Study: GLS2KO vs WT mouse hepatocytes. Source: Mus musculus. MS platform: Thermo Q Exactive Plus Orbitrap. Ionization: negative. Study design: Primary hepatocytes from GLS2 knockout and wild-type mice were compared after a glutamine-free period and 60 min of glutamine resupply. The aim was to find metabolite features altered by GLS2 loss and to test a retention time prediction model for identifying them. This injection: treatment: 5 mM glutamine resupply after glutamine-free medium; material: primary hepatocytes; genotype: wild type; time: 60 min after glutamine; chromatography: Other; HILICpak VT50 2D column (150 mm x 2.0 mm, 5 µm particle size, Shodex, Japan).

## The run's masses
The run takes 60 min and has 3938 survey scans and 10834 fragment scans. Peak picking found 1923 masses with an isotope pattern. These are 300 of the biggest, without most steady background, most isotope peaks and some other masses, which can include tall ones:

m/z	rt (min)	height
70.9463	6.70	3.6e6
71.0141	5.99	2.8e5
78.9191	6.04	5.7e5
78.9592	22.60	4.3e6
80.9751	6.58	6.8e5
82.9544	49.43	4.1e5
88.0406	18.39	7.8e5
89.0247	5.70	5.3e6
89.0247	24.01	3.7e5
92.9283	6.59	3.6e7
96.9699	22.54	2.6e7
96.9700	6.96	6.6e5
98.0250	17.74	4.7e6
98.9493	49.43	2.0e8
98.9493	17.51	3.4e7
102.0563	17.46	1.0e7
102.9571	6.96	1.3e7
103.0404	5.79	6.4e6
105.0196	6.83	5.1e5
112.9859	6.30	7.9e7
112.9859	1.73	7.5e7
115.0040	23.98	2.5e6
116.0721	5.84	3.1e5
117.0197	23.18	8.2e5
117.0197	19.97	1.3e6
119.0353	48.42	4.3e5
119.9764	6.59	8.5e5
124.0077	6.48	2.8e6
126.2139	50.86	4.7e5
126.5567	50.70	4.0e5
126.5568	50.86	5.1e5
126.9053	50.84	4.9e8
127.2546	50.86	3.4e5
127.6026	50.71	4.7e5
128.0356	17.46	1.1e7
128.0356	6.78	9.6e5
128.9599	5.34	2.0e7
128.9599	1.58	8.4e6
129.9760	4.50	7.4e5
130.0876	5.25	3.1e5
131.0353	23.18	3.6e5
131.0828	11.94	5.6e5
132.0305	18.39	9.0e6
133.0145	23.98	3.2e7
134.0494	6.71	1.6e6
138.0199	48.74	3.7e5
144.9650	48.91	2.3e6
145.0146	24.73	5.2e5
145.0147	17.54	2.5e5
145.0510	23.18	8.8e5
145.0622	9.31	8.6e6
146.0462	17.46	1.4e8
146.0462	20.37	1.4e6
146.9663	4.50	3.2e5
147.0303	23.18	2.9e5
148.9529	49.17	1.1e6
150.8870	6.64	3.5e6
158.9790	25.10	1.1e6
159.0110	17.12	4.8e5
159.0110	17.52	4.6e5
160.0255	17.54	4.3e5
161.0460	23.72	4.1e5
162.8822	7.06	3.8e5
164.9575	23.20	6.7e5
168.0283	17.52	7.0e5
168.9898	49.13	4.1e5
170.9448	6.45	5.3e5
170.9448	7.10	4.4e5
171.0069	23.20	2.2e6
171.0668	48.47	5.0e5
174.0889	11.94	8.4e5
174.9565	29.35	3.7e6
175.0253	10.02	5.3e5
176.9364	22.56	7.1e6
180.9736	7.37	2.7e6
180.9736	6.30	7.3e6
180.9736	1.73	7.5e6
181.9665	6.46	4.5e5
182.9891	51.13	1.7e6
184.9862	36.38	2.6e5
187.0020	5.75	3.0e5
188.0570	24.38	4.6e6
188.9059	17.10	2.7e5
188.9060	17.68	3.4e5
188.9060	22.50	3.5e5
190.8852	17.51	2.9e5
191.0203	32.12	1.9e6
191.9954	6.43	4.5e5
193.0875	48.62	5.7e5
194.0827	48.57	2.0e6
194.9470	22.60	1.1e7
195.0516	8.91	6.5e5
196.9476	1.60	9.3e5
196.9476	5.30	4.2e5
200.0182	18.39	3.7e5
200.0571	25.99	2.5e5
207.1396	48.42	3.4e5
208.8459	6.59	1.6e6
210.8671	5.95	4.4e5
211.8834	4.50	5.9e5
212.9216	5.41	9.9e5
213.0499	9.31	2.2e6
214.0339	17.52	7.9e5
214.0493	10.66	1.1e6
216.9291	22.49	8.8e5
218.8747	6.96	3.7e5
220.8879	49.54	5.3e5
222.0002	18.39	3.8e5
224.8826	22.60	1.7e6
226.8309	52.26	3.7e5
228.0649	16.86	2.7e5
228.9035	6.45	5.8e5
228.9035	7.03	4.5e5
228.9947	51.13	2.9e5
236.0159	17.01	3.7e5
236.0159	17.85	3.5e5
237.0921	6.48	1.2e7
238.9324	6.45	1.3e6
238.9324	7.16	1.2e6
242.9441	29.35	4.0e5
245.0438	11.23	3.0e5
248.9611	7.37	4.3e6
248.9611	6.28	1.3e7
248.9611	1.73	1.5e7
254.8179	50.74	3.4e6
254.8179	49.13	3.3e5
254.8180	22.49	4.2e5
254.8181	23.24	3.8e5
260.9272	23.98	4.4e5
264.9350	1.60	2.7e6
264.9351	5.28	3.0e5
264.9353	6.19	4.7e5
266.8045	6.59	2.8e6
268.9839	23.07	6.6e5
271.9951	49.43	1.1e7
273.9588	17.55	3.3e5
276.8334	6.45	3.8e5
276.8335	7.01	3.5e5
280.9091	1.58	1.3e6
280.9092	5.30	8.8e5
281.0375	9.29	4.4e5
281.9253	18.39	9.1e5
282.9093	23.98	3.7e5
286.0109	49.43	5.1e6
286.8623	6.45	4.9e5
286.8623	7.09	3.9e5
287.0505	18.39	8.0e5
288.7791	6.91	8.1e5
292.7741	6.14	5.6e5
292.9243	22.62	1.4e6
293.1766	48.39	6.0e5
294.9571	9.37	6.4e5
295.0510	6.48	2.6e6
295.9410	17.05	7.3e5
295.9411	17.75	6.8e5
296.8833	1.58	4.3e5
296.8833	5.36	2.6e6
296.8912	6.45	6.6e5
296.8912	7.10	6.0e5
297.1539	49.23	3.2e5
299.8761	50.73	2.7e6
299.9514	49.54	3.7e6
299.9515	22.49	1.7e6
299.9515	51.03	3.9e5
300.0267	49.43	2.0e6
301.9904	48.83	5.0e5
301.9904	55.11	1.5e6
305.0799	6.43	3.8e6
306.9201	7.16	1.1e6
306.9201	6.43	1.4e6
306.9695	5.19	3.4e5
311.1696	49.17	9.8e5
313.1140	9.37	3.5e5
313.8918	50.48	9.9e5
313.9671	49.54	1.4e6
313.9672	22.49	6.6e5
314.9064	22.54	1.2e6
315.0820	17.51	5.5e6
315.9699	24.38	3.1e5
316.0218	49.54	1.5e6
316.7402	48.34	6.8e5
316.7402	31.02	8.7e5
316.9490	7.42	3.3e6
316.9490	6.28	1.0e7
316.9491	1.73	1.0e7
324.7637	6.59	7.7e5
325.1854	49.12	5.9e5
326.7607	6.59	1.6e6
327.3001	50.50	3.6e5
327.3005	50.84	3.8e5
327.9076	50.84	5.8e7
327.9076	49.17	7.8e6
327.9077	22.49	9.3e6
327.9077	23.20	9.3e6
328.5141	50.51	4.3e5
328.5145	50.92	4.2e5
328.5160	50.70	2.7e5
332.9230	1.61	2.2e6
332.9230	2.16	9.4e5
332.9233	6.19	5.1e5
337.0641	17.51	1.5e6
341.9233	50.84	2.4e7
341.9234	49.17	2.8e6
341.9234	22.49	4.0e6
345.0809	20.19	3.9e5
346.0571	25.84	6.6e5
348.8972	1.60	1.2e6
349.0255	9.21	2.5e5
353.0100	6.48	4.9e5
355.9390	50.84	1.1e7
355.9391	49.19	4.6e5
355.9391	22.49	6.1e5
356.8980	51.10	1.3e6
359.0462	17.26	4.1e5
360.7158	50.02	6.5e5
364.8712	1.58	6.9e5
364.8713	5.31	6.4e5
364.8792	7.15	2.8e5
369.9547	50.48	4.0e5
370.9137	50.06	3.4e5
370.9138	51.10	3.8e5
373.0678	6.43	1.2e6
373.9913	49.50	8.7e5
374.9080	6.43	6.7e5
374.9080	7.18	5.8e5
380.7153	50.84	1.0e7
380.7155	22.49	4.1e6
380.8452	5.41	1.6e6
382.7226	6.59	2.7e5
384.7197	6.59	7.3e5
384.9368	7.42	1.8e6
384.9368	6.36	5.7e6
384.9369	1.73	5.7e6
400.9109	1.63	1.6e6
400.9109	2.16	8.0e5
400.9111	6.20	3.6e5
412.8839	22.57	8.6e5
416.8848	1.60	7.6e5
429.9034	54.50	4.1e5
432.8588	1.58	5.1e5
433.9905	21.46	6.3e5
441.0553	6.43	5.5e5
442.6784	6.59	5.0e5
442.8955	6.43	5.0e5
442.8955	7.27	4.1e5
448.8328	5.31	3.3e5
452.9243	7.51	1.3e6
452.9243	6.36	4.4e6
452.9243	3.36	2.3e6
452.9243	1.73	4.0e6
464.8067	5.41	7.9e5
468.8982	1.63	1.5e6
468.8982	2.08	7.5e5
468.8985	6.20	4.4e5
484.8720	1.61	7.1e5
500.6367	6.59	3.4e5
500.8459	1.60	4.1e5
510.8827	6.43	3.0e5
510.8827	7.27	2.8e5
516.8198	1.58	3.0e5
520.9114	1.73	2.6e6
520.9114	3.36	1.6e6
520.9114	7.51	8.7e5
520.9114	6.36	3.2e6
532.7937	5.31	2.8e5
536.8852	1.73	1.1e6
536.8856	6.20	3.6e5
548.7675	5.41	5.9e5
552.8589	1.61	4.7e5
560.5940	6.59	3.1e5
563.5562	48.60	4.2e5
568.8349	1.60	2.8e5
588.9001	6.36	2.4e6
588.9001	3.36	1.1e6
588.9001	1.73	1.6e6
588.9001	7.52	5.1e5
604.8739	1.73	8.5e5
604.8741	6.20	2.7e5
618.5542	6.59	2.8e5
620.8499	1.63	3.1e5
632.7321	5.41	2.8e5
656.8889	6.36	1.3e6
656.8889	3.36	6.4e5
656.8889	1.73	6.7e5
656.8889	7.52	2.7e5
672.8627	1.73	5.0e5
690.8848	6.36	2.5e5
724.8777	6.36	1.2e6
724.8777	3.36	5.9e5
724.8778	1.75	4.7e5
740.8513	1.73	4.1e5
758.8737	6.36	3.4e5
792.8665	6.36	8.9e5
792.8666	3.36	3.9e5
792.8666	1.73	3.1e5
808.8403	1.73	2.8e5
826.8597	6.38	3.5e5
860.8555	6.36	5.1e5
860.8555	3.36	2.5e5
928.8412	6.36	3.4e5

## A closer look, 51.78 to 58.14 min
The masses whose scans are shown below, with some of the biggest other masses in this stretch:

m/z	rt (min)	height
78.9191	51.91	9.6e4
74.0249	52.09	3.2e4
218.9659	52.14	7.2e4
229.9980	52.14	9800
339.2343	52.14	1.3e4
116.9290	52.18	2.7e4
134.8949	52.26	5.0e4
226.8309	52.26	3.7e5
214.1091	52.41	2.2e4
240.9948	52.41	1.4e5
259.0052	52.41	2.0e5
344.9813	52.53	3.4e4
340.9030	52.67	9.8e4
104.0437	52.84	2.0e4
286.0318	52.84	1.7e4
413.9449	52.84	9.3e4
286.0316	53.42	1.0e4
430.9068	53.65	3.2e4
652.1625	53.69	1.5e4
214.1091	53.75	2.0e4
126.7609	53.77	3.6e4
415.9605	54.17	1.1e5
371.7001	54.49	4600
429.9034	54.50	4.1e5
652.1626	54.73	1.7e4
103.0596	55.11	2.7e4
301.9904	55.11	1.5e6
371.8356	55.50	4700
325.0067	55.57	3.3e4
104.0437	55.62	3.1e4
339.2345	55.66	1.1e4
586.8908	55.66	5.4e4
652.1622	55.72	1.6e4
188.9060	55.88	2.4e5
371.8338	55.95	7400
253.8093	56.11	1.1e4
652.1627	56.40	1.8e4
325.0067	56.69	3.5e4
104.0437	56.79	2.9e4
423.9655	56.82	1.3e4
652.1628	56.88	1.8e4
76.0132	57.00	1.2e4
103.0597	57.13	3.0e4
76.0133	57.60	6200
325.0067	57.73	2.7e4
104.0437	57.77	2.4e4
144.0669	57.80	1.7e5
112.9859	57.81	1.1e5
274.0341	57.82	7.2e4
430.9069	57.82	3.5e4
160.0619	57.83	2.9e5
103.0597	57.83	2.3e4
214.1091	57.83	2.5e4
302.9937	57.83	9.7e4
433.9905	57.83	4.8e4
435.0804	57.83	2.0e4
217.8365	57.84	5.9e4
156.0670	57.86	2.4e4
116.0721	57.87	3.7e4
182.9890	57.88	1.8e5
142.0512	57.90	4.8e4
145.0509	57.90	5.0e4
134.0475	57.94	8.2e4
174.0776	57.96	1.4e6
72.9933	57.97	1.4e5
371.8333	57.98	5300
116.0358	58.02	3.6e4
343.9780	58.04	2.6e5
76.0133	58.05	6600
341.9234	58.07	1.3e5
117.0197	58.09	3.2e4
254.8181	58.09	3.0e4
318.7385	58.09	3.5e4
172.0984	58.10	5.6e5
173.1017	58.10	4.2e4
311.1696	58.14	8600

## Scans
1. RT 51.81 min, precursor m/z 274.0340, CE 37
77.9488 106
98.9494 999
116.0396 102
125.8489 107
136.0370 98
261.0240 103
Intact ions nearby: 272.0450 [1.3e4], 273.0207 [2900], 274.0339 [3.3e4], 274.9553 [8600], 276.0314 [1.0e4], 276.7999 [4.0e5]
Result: Reads as inorganic or metal-containing ion.

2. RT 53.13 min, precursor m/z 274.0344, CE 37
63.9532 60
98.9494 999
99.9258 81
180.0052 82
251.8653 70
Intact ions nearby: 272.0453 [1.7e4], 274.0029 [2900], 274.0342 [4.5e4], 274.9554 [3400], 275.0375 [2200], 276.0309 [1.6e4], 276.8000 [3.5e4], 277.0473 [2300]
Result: Reads as inorganic or metal-containing ion.

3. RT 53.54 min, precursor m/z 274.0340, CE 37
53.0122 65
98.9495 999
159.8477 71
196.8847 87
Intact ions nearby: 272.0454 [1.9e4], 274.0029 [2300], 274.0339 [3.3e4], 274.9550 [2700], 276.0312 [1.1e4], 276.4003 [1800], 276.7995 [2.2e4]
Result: Reads as inorganic or metal-containing ion.

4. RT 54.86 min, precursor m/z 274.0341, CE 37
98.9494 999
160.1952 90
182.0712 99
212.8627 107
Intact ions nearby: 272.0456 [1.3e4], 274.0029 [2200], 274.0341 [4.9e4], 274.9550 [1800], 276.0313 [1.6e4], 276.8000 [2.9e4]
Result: Reads as inorganic or metal-containing ion.

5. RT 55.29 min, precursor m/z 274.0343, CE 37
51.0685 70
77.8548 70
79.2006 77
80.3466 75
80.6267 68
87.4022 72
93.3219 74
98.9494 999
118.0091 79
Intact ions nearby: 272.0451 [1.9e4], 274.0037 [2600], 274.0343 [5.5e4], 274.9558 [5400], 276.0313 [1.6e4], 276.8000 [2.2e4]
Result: Reads as inorganic or metal-containing ion. This scan alone may not settle the call.

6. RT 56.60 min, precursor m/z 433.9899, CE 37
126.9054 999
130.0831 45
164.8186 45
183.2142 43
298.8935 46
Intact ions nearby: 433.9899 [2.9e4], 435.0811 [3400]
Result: Reads as inorganic or metal-containing ion.

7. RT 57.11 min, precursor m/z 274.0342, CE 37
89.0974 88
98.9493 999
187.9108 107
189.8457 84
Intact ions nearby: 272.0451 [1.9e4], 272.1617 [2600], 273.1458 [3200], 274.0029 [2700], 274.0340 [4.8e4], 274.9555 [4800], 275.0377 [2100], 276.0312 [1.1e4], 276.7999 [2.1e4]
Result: Reads as inorganic or metal-containing ion.

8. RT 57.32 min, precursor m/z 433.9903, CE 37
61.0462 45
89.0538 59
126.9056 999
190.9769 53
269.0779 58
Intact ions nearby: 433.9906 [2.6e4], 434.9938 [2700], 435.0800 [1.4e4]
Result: Reads as inorganic or metal-containing ion.

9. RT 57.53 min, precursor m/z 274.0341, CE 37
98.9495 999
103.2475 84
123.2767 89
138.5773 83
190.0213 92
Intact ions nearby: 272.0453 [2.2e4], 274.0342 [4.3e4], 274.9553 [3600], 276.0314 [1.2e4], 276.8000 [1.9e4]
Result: Reads as inorganic or metal-containing ion. This scan alone may not settle the call.

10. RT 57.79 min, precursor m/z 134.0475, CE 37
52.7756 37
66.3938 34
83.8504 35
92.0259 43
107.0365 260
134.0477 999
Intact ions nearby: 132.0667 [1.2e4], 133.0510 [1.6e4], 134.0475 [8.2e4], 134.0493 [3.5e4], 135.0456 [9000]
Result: Ion formula C5H4N5-; adduct and structure open.
Annotated peaks: m/z 134.0477 precursor; m/z 107.0365 C4H3N4- loss of HCN; m/z 92.0259 C4H2N3- loss of CH2N2

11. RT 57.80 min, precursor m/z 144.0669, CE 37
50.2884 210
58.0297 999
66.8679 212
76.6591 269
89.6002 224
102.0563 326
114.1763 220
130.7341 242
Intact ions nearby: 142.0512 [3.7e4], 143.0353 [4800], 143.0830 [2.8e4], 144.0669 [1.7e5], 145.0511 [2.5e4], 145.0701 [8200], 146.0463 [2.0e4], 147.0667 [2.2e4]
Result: Tentatively 4-acetamidobutanoate, CC(=O)NCCCC(=O)O (C6H11NO3, [M-H]-). Some main peaks are unassigned, so the spectrum may be mixed.

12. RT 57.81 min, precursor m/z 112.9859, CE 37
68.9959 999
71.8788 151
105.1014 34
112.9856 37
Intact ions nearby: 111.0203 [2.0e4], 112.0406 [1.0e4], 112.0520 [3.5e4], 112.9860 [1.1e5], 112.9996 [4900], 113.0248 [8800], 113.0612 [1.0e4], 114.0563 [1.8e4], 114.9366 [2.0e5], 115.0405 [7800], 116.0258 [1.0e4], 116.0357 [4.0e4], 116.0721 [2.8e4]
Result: Tentatively Trifluoroacetic acid, O=C(O)C(F)(F)F (C2HF3O2, [M-H]-).
Ranked candidates for C2HF3O2 [M-H]-: Trifluoroacetic acid, O=C(O)C(F)(F)F (0.51); 2,2-difluoro-2-hydroxyacetyl fluoride, O=C(F)C(O)(F)F (0.10); 3,3,4-trifluorodioxetane, FC1OOC1(F)F (0.05); none of these (0.34)
Annotated peaks: m/z 112.9856 precursor; m/z 68.9959 CF3- loss of CO2

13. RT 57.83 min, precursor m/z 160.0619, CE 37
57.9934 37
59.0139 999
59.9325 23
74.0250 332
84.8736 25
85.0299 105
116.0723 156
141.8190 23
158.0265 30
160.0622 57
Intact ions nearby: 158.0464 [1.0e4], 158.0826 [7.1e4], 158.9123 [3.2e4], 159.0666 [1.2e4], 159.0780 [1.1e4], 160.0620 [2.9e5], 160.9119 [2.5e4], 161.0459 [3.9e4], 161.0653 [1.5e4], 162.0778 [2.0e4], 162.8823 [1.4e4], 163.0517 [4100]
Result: Ion C6H10NO4-, likely [M-H]- of C6H11NO4; structure open.
Ranked candidates for C6H11NO4 [M-H]-: 4-[acetyl(hydroxy)amino]butanoic acid, CC(=O)N(O)CCCC(=O)O (0.26); none of these (0.74)
Annotated peaks: m/z 160.0622 precursor; m/z 116.0723 C5H10NO2- loss of CO2; m/z 85.0299 C4H5O2- loss of C2H5NO2; m/z 74.0250 C2H4NO2- loss of C4H6O2; m/z 59.0139 C2H3O2-

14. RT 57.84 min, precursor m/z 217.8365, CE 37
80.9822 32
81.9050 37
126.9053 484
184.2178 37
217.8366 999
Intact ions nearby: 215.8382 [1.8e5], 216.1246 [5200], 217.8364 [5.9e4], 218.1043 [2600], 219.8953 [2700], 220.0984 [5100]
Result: Reads as inorganic or metal-containing ion.

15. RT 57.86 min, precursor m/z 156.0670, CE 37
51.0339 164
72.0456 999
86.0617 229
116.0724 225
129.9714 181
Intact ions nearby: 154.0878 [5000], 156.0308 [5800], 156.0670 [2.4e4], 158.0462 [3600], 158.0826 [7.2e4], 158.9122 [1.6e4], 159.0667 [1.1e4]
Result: Ion formula C7H10NO3-; adduct and structure open.
Annotated peaks: m/z 86.0617 C4H8NO- loss of C3H2O2; m/z 72.0456 C3H6NO- loss of C4H4O2

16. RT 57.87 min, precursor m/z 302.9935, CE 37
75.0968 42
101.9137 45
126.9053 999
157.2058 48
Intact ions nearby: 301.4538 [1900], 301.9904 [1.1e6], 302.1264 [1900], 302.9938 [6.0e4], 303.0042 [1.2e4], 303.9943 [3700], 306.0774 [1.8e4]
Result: Reads as inorganic or metal-containing ion.

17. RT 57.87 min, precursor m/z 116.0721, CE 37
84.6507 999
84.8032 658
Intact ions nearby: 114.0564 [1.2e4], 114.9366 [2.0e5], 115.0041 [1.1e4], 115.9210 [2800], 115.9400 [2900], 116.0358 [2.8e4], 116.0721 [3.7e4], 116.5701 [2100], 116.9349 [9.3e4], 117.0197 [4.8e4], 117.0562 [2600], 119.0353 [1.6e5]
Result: Best ion formula, uncertain: C5H10NO2-. This scan alone may not settle the call. Some main peaks are unassigned, so the spectrum may be mixed. The spectrum may be mixed.

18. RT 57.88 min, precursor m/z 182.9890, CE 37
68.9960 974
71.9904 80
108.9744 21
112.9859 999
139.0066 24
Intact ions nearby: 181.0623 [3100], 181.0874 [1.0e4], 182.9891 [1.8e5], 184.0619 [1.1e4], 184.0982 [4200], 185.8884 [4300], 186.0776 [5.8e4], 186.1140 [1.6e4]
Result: Ion formula C3HF6O2-; adduct and structure open.
Annotated peaks: m/z 112.9859 C2F3O2- loss of CHF3; m/z 68.9960 CF3-

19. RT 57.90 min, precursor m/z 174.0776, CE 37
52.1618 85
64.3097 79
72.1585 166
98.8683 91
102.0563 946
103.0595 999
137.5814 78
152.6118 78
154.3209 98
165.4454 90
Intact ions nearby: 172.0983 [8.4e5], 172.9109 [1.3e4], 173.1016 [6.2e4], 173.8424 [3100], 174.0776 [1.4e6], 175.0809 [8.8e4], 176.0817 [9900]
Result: Ion C7H12NO4-, likely [M-H]- of C7H13NO4; structure open. Some main peaks are unassigned, so the spectrum may be mixed.

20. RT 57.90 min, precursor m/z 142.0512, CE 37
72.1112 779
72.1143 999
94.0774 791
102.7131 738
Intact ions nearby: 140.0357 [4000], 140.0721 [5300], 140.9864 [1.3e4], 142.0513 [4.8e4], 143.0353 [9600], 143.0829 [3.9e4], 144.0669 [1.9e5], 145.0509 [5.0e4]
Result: Ion formula C6H8NO3-; adduct and structure open. This ion alone may not settle the call. Some main peaks are unassigned, so the spectrum may be mixed.

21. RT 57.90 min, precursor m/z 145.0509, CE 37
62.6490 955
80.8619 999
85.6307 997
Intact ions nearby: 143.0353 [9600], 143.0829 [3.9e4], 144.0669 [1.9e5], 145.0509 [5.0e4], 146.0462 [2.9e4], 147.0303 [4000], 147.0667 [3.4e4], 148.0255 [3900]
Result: Ion formula C6H9O4-; adduct and structure open. This scan alone may not settle the call. Some main peaks are unassigned, so the spectrum may be mixed.

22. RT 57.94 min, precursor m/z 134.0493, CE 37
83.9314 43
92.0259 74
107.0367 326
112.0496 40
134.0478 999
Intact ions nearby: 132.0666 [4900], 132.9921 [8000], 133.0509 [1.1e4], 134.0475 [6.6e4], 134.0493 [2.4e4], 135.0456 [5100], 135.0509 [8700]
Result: Ion C5H4N5-, likely [M-H]- of C5H5N5; structure open.
Ranked candidates for C5H5N5 [M-H]-: Adenine, Nc1nc[nH]c2ncnc1-2 (0.40); 1H-Pyrazolo[3,4-d]pyrimidin-4-amine, Nc1ncnc2[nH]ncc12 (0.03); none of these (0.57)
Annotated peaks: m/z 134.0478 precursor; m/z 107.0367 C4H3N4- loss of HCN; m/z 92.0259 C4H2N3- loss of CH2N2

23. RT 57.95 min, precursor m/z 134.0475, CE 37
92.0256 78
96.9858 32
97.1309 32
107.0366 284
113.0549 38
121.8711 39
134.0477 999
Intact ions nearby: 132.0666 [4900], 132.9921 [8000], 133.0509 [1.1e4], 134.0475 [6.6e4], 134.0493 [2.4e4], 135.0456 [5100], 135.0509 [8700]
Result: Tentatively Adenine, Nc1nc[nH]c2ncnc1-2 (C5H5N5, [M-H]-).
Ranked candidates for C5H5N5 [M-H]-: Adenine, Nc1nc[nH]c2ncnc1-2 (0.69); 1H-Pyrazolo[3,4-d]pyrimidin-4-amine, Nc1ncnc2[nH]ncc12 (0.05); 1,6-dihydroimidazo[4,5-e][1,2,4]triazepine, C1=NNC=Nc2nc[nH]c21 (0.03); none of these (0.23)
Annotated peaks: m/z 134.0477 precursor; m/z 107.0366 C4H3N4- loss of HCN; m/z 92.0256 C4H2N3- loss of CH2N2

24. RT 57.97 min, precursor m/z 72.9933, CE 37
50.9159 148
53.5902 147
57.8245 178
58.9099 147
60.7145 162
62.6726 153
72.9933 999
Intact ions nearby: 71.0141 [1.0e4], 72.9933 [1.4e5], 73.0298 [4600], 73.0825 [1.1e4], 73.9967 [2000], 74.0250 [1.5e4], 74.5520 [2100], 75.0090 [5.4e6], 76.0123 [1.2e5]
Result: Best ion formula, uncertain: C2HO3-. Possibly formed in the source.

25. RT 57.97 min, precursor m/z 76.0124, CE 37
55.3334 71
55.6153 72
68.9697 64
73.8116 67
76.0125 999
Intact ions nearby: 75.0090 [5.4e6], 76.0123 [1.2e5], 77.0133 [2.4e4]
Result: Ion formula C2H3O3-; adduct and structure open. The selected precursor is its M+1 isotope peak.

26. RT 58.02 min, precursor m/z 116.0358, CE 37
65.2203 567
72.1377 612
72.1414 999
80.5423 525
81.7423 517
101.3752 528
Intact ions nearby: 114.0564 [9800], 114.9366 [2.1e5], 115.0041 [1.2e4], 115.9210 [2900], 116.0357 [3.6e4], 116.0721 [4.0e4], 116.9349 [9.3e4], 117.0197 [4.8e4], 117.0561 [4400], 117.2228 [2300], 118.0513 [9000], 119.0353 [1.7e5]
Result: Best ion formula, uncertain: C4H6NO3-. This scan alone may not settle the call. Some main peaks are unassigned, so the spectrum may be mixed. The spectrum may be mixed.

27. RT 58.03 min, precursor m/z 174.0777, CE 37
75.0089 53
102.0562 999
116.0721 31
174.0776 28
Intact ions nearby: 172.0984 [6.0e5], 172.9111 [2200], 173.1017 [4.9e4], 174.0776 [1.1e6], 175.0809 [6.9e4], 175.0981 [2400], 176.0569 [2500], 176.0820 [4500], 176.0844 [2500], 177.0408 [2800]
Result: Ion C7H12NO4-, likely [M-H]- of C7H13NO4; structure open.
Annotated peaks: m/z 174.0776 precursor; m/z 102.0562 C4H8NO2- loss of C3H4O2; m/z 75.0089 C2H3O3- loss of C5H9NO

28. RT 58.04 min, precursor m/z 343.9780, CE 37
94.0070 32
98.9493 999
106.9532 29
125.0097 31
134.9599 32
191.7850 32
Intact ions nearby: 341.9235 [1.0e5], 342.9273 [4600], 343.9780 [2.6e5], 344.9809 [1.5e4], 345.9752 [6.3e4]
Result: Reads as inorganic or metal-containing ion.

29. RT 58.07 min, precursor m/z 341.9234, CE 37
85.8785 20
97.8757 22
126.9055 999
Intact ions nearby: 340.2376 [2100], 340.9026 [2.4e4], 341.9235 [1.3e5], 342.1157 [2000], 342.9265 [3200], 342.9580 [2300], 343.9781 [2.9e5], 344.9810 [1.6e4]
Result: Reads as inorganic or metal-containing ion.

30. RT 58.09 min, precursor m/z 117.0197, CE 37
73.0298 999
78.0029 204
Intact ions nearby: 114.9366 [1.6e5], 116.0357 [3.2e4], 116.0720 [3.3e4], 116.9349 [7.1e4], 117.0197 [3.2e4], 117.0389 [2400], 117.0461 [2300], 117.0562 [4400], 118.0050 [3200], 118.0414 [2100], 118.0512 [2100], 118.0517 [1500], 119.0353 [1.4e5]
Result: Ion formula C4H5O4-; adduct and structure open. This scan alone may not settle the call. The spectrum may be mixed.
Annotated peaks: m/z 73.0298 C3H5O2- loss of CO2

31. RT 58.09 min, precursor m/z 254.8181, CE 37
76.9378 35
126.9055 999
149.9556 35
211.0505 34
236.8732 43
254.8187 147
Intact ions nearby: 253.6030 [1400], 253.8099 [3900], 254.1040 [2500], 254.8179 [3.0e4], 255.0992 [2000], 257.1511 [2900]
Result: Reads as inorganic or metal-containing ion.

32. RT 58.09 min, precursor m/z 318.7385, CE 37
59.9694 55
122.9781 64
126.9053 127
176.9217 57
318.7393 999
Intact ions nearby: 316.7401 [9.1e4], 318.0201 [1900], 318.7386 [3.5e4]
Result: Reads as inorganic or metal-containing ion.

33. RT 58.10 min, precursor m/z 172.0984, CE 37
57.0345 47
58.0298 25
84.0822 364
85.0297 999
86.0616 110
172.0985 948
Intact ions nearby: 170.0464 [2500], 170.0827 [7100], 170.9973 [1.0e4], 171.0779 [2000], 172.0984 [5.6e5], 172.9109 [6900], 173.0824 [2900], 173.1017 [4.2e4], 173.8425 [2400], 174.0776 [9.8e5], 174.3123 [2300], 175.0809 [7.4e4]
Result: Ion C8H14NO3-, likely [M-H]- of C8H15NO3; structure open.
Ranked candidates for C8H15NO3 [M-H]-: CC(C)(C(=O)O)N1CCOCC1 (0.33); none of these (0.67)
Annotated peaks: m/z 172.0985 precursor; m/z 86.0616 C4H8NO- loss of C4H6O2; m/z 85.0297 C4H5O2- loss of C4H9NO; m/z 84.0822 C5H10N- loss of C3H4O3; m/z 57.0345 C3H5O-

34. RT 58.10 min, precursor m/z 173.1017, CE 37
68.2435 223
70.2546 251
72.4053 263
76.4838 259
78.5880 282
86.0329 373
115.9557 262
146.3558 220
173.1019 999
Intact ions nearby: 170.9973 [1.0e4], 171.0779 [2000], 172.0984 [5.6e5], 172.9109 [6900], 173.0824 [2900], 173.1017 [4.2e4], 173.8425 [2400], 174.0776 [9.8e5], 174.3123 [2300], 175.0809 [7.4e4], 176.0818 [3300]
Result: Ion formula C8H14NO3-; adduct and structure open. The selected precursor is its M+1 isotope peak.

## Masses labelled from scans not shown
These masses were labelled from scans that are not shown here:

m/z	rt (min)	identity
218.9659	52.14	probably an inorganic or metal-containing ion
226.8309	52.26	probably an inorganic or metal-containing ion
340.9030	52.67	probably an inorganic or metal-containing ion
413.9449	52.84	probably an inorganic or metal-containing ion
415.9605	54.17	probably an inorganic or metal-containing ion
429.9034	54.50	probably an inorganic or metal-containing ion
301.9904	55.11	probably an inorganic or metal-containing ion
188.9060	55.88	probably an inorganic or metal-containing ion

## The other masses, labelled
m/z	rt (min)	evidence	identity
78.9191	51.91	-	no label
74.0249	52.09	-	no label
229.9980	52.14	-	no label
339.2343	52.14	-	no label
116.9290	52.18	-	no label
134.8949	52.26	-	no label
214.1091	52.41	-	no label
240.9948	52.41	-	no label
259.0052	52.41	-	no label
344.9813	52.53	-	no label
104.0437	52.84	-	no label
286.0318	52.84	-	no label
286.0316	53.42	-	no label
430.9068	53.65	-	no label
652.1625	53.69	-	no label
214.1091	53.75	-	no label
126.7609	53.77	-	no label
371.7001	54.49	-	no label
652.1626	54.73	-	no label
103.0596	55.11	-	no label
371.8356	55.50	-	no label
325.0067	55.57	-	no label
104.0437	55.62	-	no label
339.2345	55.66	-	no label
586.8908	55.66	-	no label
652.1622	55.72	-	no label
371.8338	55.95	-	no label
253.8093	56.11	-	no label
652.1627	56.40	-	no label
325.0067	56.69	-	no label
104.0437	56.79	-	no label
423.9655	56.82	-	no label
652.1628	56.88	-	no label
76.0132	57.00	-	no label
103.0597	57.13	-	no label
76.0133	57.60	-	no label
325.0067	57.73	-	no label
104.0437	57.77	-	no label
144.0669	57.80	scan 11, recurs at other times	tentatively 4-acetamidobutanoate, C6H11NO3 [M-H]- (the spectrum may be mixed) (perhaps background, or a peak's tail)
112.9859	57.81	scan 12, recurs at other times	tentatively Trifluoroacetic acid, C2HF3O2 [M-H]-, usually a lab contaminant (perhaps background, or a peak's tail)
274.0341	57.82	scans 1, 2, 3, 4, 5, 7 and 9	probably an inorganic or metal-containing ion
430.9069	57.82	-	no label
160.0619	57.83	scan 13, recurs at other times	probably C6H11NO4 [M-H]- (perhaps background, or a peak's tail)
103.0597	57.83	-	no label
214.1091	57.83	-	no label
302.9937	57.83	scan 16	probably an inorganic or metal-containing ion
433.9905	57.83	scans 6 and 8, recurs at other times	probably an inorganic or metal-containing ion (perhaps background, or a peak's tail)
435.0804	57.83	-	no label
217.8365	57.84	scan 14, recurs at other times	probably an inorganic or metal-containing ion (perhaps background, or a peak's tail)
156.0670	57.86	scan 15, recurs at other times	C7H10NO3- (perhaps background, or a peak's tail)
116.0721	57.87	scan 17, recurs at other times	tentatively C5H10NO2- (the spectrum may be mixed) (perhaps background, or a peak's tail)
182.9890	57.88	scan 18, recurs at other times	C3HF6O2- (perhaps background, or a peak's tail)
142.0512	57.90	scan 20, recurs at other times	probably C6H8NO3- (the spectrum may be mixed) (perhaps background, or a peak's tail)
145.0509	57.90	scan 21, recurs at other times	probably C6H9O4- (the spectrum may be mixed) (perhaps background, or a peak's tail)
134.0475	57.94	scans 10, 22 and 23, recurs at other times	tentatively Adenine, C5H5N5 [M-H]- (perhaps background, or a peak's tail)
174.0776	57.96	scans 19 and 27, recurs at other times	probably C7H13NO4 [M-H]- (the spectrum may be mixed) (perhaps background, or a peak's tail)
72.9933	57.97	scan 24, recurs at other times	tentatively C2HO3- (perhaps background, or a peak's tail)
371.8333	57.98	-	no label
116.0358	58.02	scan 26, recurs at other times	tentatively C4H6NO3- (the spectrum may be mixed) (perhaps background, or a peak's tail)
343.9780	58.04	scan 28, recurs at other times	probably an inorganic or metal-containing ion (perhaps background, or a peak's tail)
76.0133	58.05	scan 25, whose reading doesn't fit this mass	no label
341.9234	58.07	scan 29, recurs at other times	probably an inorganic or metal-containing ion (perhaps background, or a peak's tail)
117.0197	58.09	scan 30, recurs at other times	probably C4H5O4- (the spectrum may be mixed) (perhaps background, or a peak's tail)
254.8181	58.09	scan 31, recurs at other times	probably an inorganic or metal-containing ion (perhaps background, or a peak's tail)
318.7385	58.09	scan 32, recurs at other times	probably an inorganic or metal-containing ion (perhaps background, or a peak's tail)
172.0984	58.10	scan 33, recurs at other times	probably C8H15NO3 [M-H]- (perhaps background, or a peak's tail)
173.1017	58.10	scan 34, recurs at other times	perhaps an isotope peak of C8H14NO3- (perhaps background, or a peak's tail)
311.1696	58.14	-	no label